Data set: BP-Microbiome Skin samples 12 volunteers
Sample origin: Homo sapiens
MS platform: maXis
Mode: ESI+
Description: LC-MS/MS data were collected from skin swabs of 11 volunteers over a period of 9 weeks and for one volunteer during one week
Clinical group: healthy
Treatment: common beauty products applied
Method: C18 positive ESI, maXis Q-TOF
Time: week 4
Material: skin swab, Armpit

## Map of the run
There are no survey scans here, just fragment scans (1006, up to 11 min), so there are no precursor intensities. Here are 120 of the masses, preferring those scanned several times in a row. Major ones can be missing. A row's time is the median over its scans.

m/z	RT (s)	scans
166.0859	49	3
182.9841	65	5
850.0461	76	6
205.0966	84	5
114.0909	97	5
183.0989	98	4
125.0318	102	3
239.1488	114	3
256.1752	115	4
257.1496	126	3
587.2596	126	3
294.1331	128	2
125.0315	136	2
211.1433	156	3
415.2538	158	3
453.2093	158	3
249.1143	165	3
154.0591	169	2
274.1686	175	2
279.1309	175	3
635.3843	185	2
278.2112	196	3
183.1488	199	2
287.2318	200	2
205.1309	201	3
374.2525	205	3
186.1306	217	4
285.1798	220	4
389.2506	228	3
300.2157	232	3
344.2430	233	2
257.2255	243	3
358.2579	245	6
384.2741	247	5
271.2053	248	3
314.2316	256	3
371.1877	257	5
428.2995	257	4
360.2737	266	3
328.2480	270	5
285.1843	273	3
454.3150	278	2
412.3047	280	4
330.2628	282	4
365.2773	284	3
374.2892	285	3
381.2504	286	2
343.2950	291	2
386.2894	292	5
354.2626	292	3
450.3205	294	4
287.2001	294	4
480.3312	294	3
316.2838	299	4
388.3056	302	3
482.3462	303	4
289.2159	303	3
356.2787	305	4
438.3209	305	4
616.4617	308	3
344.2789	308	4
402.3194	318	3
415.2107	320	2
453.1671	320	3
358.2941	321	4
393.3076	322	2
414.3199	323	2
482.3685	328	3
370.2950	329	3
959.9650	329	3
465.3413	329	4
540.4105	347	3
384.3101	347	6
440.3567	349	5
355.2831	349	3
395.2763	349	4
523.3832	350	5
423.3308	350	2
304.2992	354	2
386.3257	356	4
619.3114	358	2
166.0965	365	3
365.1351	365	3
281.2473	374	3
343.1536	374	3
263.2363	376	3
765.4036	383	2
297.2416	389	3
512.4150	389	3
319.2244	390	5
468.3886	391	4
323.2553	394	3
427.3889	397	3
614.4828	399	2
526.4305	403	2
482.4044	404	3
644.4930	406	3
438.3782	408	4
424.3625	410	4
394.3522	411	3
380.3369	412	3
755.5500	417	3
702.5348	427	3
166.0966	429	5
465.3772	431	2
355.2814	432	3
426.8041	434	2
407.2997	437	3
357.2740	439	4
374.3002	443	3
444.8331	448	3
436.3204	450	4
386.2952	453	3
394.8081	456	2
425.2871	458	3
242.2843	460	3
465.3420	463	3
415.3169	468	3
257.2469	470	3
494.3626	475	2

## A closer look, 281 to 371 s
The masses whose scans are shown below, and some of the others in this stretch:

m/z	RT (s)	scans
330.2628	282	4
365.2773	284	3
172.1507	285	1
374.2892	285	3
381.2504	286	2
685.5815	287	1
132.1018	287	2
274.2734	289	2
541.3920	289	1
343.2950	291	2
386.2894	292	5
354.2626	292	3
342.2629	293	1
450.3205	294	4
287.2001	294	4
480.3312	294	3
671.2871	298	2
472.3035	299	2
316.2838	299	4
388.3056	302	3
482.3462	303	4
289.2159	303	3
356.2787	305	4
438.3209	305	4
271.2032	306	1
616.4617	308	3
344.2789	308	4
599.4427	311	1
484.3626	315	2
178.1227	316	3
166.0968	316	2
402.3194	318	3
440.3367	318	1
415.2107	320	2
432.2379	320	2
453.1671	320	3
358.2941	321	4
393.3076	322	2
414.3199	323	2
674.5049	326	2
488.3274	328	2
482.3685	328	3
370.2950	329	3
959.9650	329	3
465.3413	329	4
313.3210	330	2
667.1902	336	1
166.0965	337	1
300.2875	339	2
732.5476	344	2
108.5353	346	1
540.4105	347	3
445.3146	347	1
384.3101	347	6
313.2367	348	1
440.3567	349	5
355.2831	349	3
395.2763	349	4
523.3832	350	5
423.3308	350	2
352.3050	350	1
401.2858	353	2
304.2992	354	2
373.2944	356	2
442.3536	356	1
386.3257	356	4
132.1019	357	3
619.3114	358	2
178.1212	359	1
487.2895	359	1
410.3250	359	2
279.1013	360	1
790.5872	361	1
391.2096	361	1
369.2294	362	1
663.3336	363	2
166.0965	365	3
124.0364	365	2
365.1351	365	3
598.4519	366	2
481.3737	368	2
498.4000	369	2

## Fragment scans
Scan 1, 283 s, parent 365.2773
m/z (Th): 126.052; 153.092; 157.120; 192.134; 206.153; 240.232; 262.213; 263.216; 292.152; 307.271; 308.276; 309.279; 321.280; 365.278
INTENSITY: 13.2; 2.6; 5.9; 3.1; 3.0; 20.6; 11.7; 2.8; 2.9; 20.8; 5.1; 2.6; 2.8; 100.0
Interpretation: [M+Na]+ of C19H38N2O3: Lauramidopropyl betaine, CCCCCCCCCCCC(=O)NCCC[N+](C)(C)CC(=O)[O-], or an isomer much like it. Estimated probability 1.00.
Peaks:
- m/z 126.052 C4H9NNaO2+
- m/z 153.092 C9H13O2+
- m/z 192.134 C10H19NNaO+
- m/z 206.153 C11H21NNaO+
- m/z 240.232 C15H30NO+
- m/z 262.213 C15H29NNaO+
- m/z 307.271 C17H36N2NaO+ (loss of C2H2O2)
- m/z 365.278 precursor

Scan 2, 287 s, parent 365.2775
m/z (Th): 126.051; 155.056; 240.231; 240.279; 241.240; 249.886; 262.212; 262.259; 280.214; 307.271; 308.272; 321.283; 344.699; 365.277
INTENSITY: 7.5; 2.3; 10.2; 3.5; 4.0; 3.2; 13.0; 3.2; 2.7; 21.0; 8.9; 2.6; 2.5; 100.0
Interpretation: [M+Na]+ of C19H38N2O3: Lauramidopropyl betaine, CCCCCCCCCCCC(=O)NCCC[N+](C)(C)CC(=O)[O-], or an isomer much like it. Estimated probability 1.00.
Peaks:
- m/z 126.051 C4H9NNaO2+
- m/z 240.231 C15H30NO+
- m/z 262.212 C15H29NNaO+
- m/z 307.271 C17H36N2NaO+ (loss of C2H2O2)
- m/z 365.277 precursor

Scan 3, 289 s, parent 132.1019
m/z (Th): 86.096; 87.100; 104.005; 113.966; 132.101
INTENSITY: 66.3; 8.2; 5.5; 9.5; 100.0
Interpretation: Ion C6H14NO2+, likely [M+H]+ of C6H13NO2; structure open. Estimated probability 1.00.
Peaks:
- m/z 86.096 C5H12N+ (loss of CH2O2)
- m/z 132.101 precursor
Possible structures for C6H13NO2 [M+H]+ (probability):
- Leucine, CC(C)CC(N)C(=O)O: 0.31
- Isoleucine, CCC(C)C(N)C(=O)O: 0.07
- something else: 0.62

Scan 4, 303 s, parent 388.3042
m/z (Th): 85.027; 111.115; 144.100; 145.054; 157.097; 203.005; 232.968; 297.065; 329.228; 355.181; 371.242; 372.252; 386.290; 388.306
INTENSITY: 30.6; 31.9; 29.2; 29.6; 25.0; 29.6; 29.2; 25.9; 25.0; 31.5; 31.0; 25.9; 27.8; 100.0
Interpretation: Lipid: CAR 14:0;O (C21H41NO5, [M+H]+).
Peaks:
- m/z 85.027 C4H5O2+
- m/z 388.306 precursor

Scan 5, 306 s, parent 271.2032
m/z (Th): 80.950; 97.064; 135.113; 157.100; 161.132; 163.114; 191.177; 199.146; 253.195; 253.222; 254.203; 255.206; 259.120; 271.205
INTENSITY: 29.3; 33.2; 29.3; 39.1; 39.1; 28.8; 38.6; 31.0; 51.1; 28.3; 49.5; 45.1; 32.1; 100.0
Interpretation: Ion formula C19H27O+; adduct and structure open. This scan alone may not settle the call.

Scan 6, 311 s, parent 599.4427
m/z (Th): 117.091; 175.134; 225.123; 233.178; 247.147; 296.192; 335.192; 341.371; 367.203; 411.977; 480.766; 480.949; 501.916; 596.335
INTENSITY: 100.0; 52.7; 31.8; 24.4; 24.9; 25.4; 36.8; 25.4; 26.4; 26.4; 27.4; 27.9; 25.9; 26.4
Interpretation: Best ion formula, uncertain: C30H63O11+. This scan alone may not settle the call. Some main peaks are unassigned, so the spectrum may be mixed.

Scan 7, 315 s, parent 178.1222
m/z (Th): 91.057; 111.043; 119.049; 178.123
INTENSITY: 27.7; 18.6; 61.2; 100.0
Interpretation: Ion formula C11H16NO+; adduct and structure open. Estimated probability 0.95.
Peaks:
- m/z 119.049 C8H7O+ (loss of C3H9N)
- m/z 178.123 precursor

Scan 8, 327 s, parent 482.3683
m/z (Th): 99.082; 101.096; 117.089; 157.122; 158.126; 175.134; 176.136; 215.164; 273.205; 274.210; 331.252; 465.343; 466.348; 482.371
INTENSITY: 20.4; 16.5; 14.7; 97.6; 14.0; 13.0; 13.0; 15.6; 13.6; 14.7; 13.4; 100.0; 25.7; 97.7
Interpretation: Ion C24H52NO8+, likely [M+NH4]+ of C24H48O8; structure open. Estimated probability 0.91.
Peaks:
- m/z 101.096 C6H13O+
- m/z 157.122 C9H17O2+
- m/z 175.134 C9H19O3+
- m/z 215.164 C12H23O3+
- m/z 465.343 C24H49O8+ (loss of NH3)
Possible structures for C24H48O8 [M+NH4]+ (probability):
- CCC(C)(C)C(=O)OCCCOCCCOCCCOCCCOCCCOCCCO: 0.10
- C=CCOCC(C)OCC(C)OCC(C)OCC(C)OCC(C)OCC(C)OCC(C)O (in silico): 0.09
- something else: 0.81

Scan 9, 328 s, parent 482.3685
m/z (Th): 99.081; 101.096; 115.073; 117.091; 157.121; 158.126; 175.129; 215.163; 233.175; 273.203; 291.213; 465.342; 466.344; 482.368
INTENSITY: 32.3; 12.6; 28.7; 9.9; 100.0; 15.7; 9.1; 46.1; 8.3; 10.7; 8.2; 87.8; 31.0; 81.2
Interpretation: Ion C24H52NO8+, likely [M+NH4]+ of C24H48O8; structure open. Estimated probability 0.95.
Peaks:
- m/z 99.081 C6H11O+
- m/z 101.096 C6H13O+
- m/z 117.091 C6H13O2+
- m/z 157.121 C9H17O2+
- m/z 215.163 C12H23O3+
- m/z 233.175 C12H25O4+
- m/z 465.342 C24H49O8+ (loss of NH3)
- m/z 482.368 precursor
Possible structures for C24H48O8 [M+NH4]+ (probability):
- CCC(C)(C)C(=O)OCCCOCCCOCCCOCCCOCCCOCCCO: 0.10
- C=CCOCC(C)OCC(C)OCC(C)OCC(C)OCC(C)OCC(C)OCC(C)O (in silico): 0.09
- something else: 0.81

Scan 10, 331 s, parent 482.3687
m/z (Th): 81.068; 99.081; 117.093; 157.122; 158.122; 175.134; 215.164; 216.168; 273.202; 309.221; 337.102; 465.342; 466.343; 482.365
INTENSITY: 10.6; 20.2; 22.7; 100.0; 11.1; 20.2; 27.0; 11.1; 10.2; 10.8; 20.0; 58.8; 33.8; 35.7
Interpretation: Ion C24H52NO8+, likely [M+NH4]+ of C24H48O8; structure open. Estimated probability 0.93.
Peaks:
- m/z 99.081 C6H11O+
- m/z 157.122 C9H17O2+
- m/z 175.134 C9H19O3+
- m/z 215.164 C12H23O3+
- m/z 465.342 C24H49O8+ (loss of NH3)
- m/z 482.365 precursor
Possible structures for C24H48O8 [M+NH4]+ (probability):
- CCC(C)(C)C(=O)OCCCOCCCOCCCOCCCOCCCOCCCO: 0.10
- C=CCOCC(C)OCC(C)OCC(C)OCC(C)OCC(C)OCC(C)OCC(C)O (in silico): 0.09
- something else: 0.81

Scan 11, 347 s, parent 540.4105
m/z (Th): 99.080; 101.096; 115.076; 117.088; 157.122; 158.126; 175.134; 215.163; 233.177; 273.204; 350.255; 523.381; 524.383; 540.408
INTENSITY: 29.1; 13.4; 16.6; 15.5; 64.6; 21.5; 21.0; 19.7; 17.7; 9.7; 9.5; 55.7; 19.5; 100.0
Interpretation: Ion formula C27H58NO9+; adduct and structure open. Estimated probability 0.98.
Peaks:
- m/z 99.080 C6H11O+
- m/z 101.096 C6H13O+
- m/z 115.076 C6H11O2+
- m/z 157.122 C9H17O2+
- m/z 175.134 C9H19O3+
- m/z 215.163 C12H23O3+
- m/z 273.204 C15H29O4+
- m/z 350.255 C17H36NO6+
- m/z 523.381 C27H55O9+ (loss of NH3)
- m/z 540.408 precursor

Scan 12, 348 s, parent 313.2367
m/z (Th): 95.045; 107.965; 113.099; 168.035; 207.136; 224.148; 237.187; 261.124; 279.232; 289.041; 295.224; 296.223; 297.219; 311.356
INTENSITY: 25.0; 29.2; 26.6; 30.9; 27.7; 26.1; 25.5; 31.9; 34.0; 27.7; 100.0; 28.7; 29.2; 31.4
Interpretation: Best ion formula, uncertain: C18H33O4+. This scan alone may not settle the call. Some main peaks are unassigned, so the spectrum may be mixed.

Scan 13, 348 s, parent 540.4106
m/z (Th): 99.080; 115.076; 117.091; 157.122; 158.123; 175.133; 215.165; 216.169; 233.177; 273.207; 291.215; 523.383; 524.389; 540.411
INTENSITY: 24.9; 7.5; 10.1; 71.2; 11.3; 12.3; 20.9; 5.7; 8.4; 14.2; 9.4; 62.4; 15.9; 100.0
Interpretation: Ion C27H58NO9+, likely [M+NH4]+ of C27H54O9; structure open. Estimated probability 0.92.
Peaks:
- m/z 99.080 C6H11O+
- m/z 115.076 C6H11O2+
- m/z 117.091 C6H13O2+
- m/z 157.122 C9H17O2+
- m/z 175.133 C9H19O3+
- m/z 215.165 C12H23O3+
- m/z 273.207 C15H29O4+
- m/z 291.215 C15H31O5+
- m/z 523.383 C27H55O9+ (loss of NH3)
- m/z 540.411 precursor
Possible structures for C27H54O9 [M+NH4]+ (probability):
- C=CCOCC(C)OCC(C)OCC(C)OCC(C)OCC(C)OCC(C)OCC(C)OCC(C)O (in silico): 0.14
- CCC(C)(C)C(=O)OCCCOCCCOCCCOCCCOCCCOCCCOCCCO: 0.08
- C=CCOC(C)COC(C)COC(C)COC(C)COC(C)COC(C)COC(C)COC(C)CO (in silico): 0.06
- something else: 0.72

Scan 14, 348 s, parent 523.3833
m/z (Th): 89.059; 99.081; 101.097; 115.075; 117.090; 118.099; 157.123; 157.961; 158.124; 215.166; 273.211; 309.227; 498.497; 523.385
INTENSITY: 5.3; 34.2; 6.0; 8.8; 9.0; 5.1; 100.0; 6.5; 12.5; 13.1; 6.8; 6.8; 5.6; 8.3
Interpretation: Elutes with scan 13, and the two masses fit one molecule, C27H54O9, as [M+NH4]+ there and [M+H]+ here. The ion is then C27H55O9+.
Peaks:
- m/z 89.059 C4H9O2+
- m/z 99.081 C6H11O+
- m/z 101.097 C6H13O+
- m/z 115.075 C6H11O2+
- m/z 117.090 C6H13O2+
- m/z 157.123 C9H17O2+
- m/z 215.166 C12H23O3+
- m/z 309.227 C15H33O6+
- m/z 523.385 precursor
Possible structures for C27H54O9 [M+H]+ (probability):
- C=CCOCC(C)OCC(C)OCC(C)OCC(C)OCC(C)OCC(C)OCC(C)OCC(C)O (in silico): 0.14
- C=CCOC(C)COC(C)COC(C)COC(C)COC(C)COC(C)COC(C)COC(C)CO (in silico): 0.04
- something else: 0.82

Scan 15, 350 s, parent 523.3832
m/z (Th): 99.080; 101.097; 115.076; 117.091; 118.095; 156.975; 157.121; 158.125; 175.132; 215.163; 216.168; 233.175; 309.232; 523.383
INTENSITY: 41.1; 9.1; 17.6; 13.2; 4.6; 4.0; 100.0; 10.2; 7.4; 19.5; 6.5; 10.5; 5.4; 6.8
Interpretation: Comes out with scan 13, and together they fit one molecule, C27H54O9, as [M+NH4]+ there and [M+H]+ here. So this ion is probably C27H55O9+.
Peaks:
- m/z 99.080 C6H11O+
- m/z 115.076 C6H11O2+
- m/z 117.091 C6H13O2+
- m/z 157.121 C9H17O2+
- m/z 175.132 C9H19O3+
- m/z 215.163 C12H23O3+
- m/z 233.175 C12H25O4+
- m/z 523.383 precursor
Possible structures for C27H54O9 [M+H]+ (probability):
- C=CCOCC(C)OCC(C)OCC(C)OCC(C)OCC(C)OCC(C)OCC(C)OCC(C)O (in silico): 0.14
- C=CCOC(C)COC(C)COC(C)COC(C)COC(C)COC(C)COC(C)COC(C)CO (in silico): 0.04
- something else: 0.82

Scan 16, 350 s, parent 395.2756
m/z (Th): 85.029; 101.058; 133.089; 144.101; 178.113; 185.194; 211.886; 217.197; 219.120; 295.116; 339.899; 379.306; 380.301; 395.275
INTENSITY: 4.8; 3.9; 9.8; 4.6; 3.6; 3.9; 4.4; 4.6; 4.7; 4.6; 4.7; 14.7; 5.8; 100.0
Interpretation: Best ion formula, uncertain: C21H40NaO5+. Another ion of the same compound would help confirm this.

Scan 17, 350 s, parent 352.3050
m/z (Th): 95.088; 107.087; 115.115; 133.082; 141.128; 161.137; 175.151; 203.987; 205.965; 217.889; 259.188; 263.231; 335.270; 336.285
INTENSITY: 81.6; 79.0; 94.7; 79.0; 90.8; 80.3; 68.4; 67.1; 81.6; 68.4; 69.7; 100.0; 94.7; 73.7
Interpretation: Best ion formula, uncertain: C18H42NO5+. Another ion of the same compound would help confirm this. Some main peaks are unassigned, so the spectrum may be mixed.

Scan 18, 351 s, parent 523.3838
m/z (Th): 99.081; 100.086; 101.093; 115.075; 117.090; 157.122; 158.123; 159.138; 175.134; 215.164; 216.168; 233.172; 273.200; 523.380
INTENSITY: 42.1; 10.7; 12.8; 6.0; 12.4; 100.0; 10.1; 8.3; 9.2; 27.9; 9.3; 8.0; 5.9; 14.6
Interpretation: Appears at about the same time as scan 13, and together they fit one molecule, C27H54O9, as [M+NH4]+ there and [M+H]+ here. The ion is then C27H55O9+.
Peaks:
- m/z 99.081 C6H11O+
- m/z 115.075 C6H11O2+
- m/z 117.090 C6H13O2+
- m/z 157.122 C9H17O2+
- m/z 159.138 C9H19O2+
- m/z 175.134 C9H19O3+
- m/z 215.164 C12H23O3+
- m/z 233.172 C12H25O4+
- m/z 523.380 precursor
Possible structures for C27H54O9 [M+H]+ (probability):
- C=CCOCC(C)OCC(C)OCC(C)OCC(C)OCC(C)OCC(C)OCC(C)OCC(C)O (in silico): 0.14
- C=CCOC(C)COC(C)COC(C)COC(C)COC(C)COC(C)COC(C)COC(C)CO (in silico): 0.04
- something else: 0.82

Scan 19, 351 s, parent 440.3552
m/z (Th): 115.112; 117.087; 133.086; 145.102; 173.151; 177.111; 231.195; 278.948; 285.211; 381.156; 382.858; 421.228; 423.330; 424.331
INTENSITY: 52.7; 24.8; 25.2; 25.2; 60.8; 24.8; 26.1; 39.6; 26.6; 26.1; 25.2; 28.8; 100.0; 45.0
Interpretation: Precursor loses NH3 to 423.330. Small ions: 145.102 C11H13+. Formula: undetermined. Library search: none.

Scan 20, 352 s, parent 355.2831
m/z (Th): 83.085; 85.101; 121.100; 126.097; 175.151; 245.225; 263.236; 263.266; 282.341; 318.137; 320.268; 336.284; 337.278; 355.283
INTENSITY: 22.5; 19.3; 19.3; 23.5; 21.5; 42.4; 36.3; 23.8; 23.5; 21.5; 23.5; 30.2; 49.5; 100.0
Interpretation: Ion formula C21H39O4+; adduct and structure open. This scan alone may not settle the call. Some main peaks are unassigned, so the spectrum may be mixed.

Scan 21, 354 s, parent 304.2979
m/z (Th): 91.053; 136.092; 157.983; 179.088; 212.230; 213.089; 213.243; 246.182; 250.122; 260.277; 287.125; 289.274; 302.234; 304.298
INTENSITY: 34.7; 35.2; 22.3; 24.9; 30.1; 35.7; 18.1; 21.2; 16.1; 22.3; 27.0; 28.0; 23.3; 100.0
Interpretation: Ion formula C21H38N+; adduct and structure open. This scan alone may not settle the call. Some main peaks are unassigned, so the spectrum may be mixed.

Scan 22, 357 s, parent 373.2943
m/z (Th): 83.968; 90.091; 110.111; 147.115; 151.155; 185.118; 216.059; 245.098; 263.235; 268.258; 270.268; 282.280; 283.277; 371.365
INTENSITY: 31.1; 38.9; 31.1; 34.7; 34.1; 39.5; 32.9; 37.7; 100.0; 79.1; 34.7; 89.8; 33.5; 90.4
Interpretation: Ion formula C21H41O5+; adduct and structure open. This scan alone may not settle the call. Some main peaks are unassigned, so the spectrum may be mixed.

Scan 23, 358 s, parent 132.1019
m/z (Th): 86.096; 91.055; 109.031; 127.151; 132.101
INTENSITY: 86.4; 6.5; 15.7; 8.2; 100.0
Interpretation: Ion C6H14NO2+, likely [M+H]+ of C6H13NO2; structure open. Estimated probability 0.98. Likely class: Carboxylic acids and derivatives.
Peaks:
- m/z 86.096 C5H12N+ (loss of CH2O2)
- m/z 132.101 precursor
Possible structures for C6H13NO2 [M+H]+ (probability):
- Leucine, CC(C)CC(N)C(=O)O: 0.36
- something else: 0.64

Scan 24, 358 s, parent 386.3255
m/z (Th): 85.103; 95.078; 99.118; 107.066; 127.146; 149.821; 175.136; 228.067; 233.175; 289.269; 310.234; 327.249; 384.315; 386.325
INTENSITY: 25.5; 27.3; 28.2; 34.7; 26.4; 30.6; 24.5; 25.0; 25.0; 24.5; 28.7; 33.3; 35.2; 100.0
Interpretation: Best ion formula, uncertain: C22H44NO4+. This scan alone may not settle the call. Some main peaks are unassigned, so the spectrum may be mixed.

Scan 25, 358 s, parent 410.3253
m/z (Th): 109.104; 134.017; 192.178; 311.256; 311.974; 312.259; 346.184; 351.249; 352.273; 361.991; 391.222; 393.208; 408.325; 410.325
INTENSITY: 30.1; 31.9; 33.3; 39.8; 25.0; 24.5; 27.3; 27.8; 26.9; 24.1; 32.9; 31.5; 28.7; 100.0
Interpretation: Best ion formula, uncertain: C24H44NO4+. This scan alone may not settle the call. Some main peaks are unassigned, so the spectrum may be mixed.

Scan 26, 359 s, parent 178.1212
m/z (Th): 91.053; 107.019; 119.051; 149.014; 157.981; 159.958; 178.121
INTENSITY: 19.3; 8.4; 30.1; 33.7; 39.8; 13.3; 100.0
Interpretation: Ion formula C11H16NO+; adduct and structure open. This scan alone may not settle the call.

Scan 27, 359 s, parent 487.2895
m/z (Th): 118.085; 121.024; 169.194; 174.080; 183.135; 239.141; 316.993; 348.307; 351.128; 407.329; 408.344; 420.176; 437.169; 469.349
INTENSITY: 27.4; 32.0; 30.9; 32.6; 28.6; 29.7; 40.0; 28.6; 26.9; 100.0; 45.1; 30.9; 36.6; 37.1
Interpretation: Small ions: 169.194 C12H25+, 118.085 C5H12NO2+. Formula: undetermined. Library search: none.

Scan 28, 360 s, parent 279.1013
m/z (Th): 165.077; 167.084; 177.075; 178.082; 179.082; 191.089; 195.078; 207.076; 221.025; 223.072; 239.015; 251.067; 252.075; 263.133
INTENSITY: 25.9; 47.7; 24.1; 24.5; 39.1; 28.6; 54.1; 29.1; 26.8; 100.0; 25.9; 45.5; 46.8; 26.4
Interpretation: Candidate ion formulas, none certain: C11H20O6P+ 0.10. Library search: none.

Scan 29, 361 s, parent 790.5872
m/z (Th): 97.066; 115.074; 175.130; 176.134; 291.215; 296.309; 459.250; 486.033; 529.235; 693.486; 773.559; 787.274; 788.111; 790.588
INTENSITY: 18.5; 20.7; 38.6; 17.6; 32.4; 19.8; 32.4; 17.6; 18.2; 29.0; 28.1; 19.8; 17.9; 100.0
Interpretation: Best ion formula, uncertain: C39H84NO14+. This spectrum alone may not be enough to confirm it.

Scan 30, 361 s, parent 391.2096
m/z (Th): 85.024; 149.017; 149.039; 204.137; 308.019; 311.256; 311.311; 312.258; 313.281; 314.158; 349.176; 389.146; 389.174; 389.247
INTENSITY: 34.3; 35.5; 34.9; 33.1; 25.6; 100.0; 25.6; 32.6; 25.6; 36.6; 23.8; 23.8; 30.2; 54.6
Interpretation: Best ion formula, uncertain: C17H36NaO6S+. This scan alone may not settle the call. Some main peaks are unassigned, so the spectrum may be mixed.

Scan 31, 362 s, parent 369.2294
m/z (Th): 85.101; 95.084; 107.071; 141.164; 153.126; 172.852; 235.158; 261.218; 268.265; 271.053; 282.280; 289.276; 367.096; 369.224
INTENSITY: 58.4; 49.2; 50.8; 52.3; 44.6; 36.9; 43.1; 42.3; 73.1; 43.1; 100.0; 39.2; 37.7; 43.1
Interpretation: Best ion formula, uncertain: C17H37O6S+. Another ion of the same compound would help confirm this. Some main peaks are unassigned, so the spectrum may be mixed.

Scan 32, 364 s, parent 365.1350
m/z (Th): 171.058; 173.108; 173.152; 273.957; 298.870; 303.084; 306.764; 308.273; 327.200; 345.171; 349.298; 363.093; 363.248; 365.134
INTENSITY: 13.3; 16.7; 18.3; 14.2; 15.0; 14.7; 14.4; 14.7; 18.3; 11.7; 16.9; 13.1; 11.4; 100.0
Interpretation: Best ion formula, uncertain: C20H22NaO5+. Another ion of the same compound would help confirm this. Some main peaks are unassigned, so the spectrum may be mixed.

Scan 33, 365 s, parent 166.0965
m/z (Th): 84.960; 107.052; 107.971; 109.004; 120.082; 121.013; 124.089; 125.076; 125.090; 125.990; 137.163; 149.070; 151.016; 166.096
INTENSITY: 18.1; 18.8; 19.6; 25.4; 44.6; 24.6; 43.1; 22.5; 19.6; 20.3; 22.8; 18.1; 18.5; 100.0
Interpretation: Best ion formula, uncertain: C8H12N3O+. This scan alone may not settle the call. Some main peaks are unassigned, so the spectrum may be mixed.

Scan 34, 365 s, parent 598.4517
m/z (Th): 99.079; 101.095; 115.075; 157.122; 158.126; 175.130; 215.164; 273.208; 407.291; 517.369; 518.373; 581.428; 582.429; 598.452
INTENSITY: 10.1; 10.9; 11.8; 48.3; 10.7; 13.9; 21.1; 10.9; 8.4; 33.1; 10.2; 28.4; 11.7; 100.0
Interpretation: Ion formula C30H64NO10+; adduct and structure open. This scan alone may not settle the call. Estimated probability 0.97.
Peaks:
- m/z 99.079 C6H11O+
- m/z 101.095 C6H13O+
- m/z 115.075 C6H11O2+
- m/z 157.122 C9H17O2+
- m/z 215.164 C12H23O3+
- m/z 517.369 C28H53O8+
- m/z 581.428 C30H61O10+ (loss of NH3)
- m/z 598.452 precursor

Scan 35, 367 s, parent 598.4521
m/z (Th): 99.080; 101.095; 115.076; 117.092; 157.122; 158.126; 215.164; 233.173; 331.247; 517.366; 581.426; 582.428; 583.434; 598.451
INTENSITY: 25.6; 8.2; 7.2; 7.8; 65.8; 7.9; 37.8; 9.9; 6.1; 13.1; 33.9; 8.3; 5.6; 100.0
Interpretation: Ion C30H64NO10+, likely [M+NH4]+ of C30H60O10; structure open. Estimated probability 0.93.
Peaks:
- m/z 99.080 C6H11O+
- m/z 101.095 C6H13O+
- m/z 115.076 C6H11O2+
- m/z 117.092 C6H13O2+
- m/z 157.122 C9H17O2+
- m/z 215.164 C12H23O3+
- m/z 233.173 C12H25O4+
- m/z 581.426 C30H61O10+ (loss of NH3)
- m/z 598.451 precursor
Possible structures for C30H60O10 [M+NH4]+ (probability):
- C=CCOCC(C)OCC(C)OCC(C)OCC(C)OCC(C)OCC(C)OCC(C)OCC(C)OCC(C)O (in silico): 0.10
- C=CCOC(C)COC(C)COC(C)COC(C)COC(C)COC(C)COC(C)COC(C)COC(C)CO (in silico): 0.05
- CCC(C)(C)C(=O)OCC(C)OCC(C)OCC(C)OCC(C)OCC(C)OCC(C)OCC(C)OCC(C)O: 0.03
- something else: 0.82

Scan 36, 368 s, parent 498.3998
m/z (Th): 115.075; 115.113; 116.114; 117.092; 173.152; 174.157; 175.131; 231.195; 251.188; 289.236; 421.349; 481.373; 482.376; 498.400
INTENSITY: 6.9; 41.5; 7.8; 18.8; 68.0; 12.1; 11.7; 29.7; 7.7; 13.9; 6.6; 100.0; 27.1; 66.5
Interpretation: Ion C25H56NO8+, likely [M+NH4]+ of C25H52O8; structure open. Estimated probability 0.95.
Peaks:
- m/z 115.075 C6H11O2+
- m/z 115.113 C7H15O+
- m/z 117.092 C6H13O2+
- m/z 173.152 C10H21O2+
- m/z 231.195 C13H27O3+
- m/z 421.349 C23H49O6+ (loss of C2H7NO2)
- m/z 481.373 C25H53O8+ (loss of NH3)
- m/z 498.400 precursor

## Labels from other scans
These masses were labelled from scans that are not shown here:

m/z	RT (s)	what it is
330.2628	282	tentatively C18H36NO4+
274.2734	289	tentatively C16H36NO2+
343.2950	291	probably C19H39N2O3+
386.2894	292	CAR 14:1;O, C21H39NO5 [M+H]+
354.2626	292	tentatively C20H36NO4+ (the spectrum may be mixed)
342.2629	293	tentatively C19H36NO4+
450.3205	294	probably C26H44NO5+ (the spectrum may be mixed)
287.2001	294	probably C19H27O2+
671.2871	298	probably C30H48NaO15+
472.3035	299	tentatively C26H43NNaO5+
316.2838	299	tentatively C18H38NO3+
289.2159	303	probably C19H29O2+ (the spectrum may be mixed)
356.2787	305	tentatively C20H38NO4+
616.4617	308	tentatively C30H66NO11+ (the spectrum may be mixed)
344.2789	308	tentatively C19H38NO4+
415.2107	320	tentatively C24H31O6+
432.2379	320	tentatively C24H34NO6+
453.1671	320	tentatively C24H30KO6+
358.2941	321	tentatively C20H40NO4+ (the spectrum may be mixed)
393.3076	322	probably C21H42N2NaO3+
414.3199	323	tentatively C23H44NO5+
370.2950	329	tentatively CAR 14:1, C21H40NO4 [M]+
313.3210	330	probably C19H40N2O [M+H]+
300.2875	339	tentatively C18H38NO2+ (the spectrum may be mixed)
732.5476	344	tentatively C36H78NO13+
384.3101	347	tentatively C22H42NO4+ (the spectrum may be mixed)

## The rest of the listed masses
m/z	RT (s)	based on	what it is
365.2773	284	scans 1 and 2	Lauramidopropyl betaine or an isomer, C19H38N2O3 [M+Na]+, usually a lab contaminant
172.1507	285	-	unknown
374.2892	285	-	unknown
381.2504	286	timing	probably [M+K]+ of the molecule that gives 365.2773 (Lauramidopropyl betaine or an isomer), usually a lab contaminant
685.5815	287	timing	probably [2M+H]+ of the molecule that gives 365.2773 (Lauramidopropyl betaine or an isomer), usually a lab contaminant
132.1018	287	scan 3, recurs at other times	probably C6H13NO2 [M+H]+ (perhaps background, or a peak's tail)
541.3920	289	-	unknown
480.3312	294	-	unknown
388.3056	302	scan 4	CAR 14:0;O, C21H41NO5 [M+H]+
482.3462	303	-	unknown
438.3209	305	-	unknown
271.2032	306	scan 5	probably C19H27O+
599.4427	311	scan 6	tentatively C30H63O11+ (the spectrum may be mixed)
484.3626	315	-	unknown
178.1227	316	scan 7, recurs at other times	C11H16NO+ (perhaps background, or a peak's tail)
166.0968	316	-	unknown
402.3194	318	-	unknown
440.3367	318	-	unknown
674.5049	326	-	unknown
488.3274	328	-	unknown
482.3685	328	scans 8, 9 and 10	probably C24H48O8 [M+NH4]+
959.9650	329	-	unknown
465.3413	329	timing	probably [M+H]+ of the molecule that gives 482.3685 (C24H48O8)
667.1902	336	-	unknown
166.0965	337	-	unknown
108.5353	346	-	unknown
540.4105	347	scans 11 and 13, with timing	probably [M+NH4]+ of the molecule that gives 523.3832 (C27H54O9)
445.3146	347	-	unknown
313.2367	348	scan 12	tentatively C18H33O4+ (the spectrum may be mixed)
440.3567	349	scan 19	unknown
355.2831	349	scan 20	probably C21H39O4+ (the spectrum may be mixed)
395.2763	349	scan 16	tentatively C21H40NaO5+
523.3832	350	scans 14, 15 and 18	probably C27H54O9 [M+H]+
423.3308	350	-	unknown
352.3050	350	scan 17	tentatively C18H42NO5+ (the spectrum may be mixed)
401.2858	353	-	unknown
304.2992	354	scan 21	probably C21H38N+ (the spectrum may be mixed)
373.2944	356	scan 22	probably C21H41O5+ (the spectrum may be mixed)
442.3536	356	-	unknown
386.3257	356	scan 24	tentatively C22H44NO4+ (the spectrum may be mixed)
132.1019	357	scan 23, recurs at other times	probably C6H13NO2 [M+H]+ (perhaps background, or a peak's tail)
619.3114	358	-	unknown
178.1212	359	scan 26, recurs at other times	probably C11H16NO+ (perhaps background, or a peak's tail)
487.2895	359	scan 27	unknown
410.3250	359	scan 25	tentatively C24H44NO4+ (the spectrum may be mixed)
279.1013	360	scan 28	unknown
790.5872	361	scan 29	tentatively C39H84NO14+
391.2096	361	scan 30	tentatively C17H36NaO6S+ (the spectrum may be mixed)
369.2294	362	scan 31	tentatively C17H37O6S+ (the spectrum may be mixed)
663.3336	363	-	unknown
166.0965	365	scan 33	tentatively C8H12N3O+ (the spectrum may be mixed)
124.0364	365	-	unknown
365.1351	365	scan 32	tentatively C20H22NaO5+ (the spectrum may be mixed)
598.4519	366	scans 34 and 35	probably C30H60O10 [M+NH4]+
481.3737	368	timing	probably [M+H]+ of the molecule that gives 498.4000 (C25H52O8)
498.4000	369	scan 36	probably C25H52O8 [M+NH4]+

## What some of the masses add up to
- At 284 s, 3 masses probably come from one molecule, Lauramidopropyl betaine or an isomer (C19H38N2O3), usually a lab contaminant: 365.2773 [M+Na]+, 381.2504 [M+K]+ and 685.5815 [2M+H]+.
- At 328 s, 2 masses probably come from one molecule, C24H48O8: 482.3685 [M+NH4]+ and 465.3413 [M+H]+.
- At 350 s, 2 masses probably come from one molecule, C27H54O9: 523.3832 [M+H]+ and 540.4105 [M+NH4]+.
- At 369 s, 2 masses probably come from one molecule, C25H52O8: 498.4000 [M+NH4]+ and 481.3737 [M+H]+.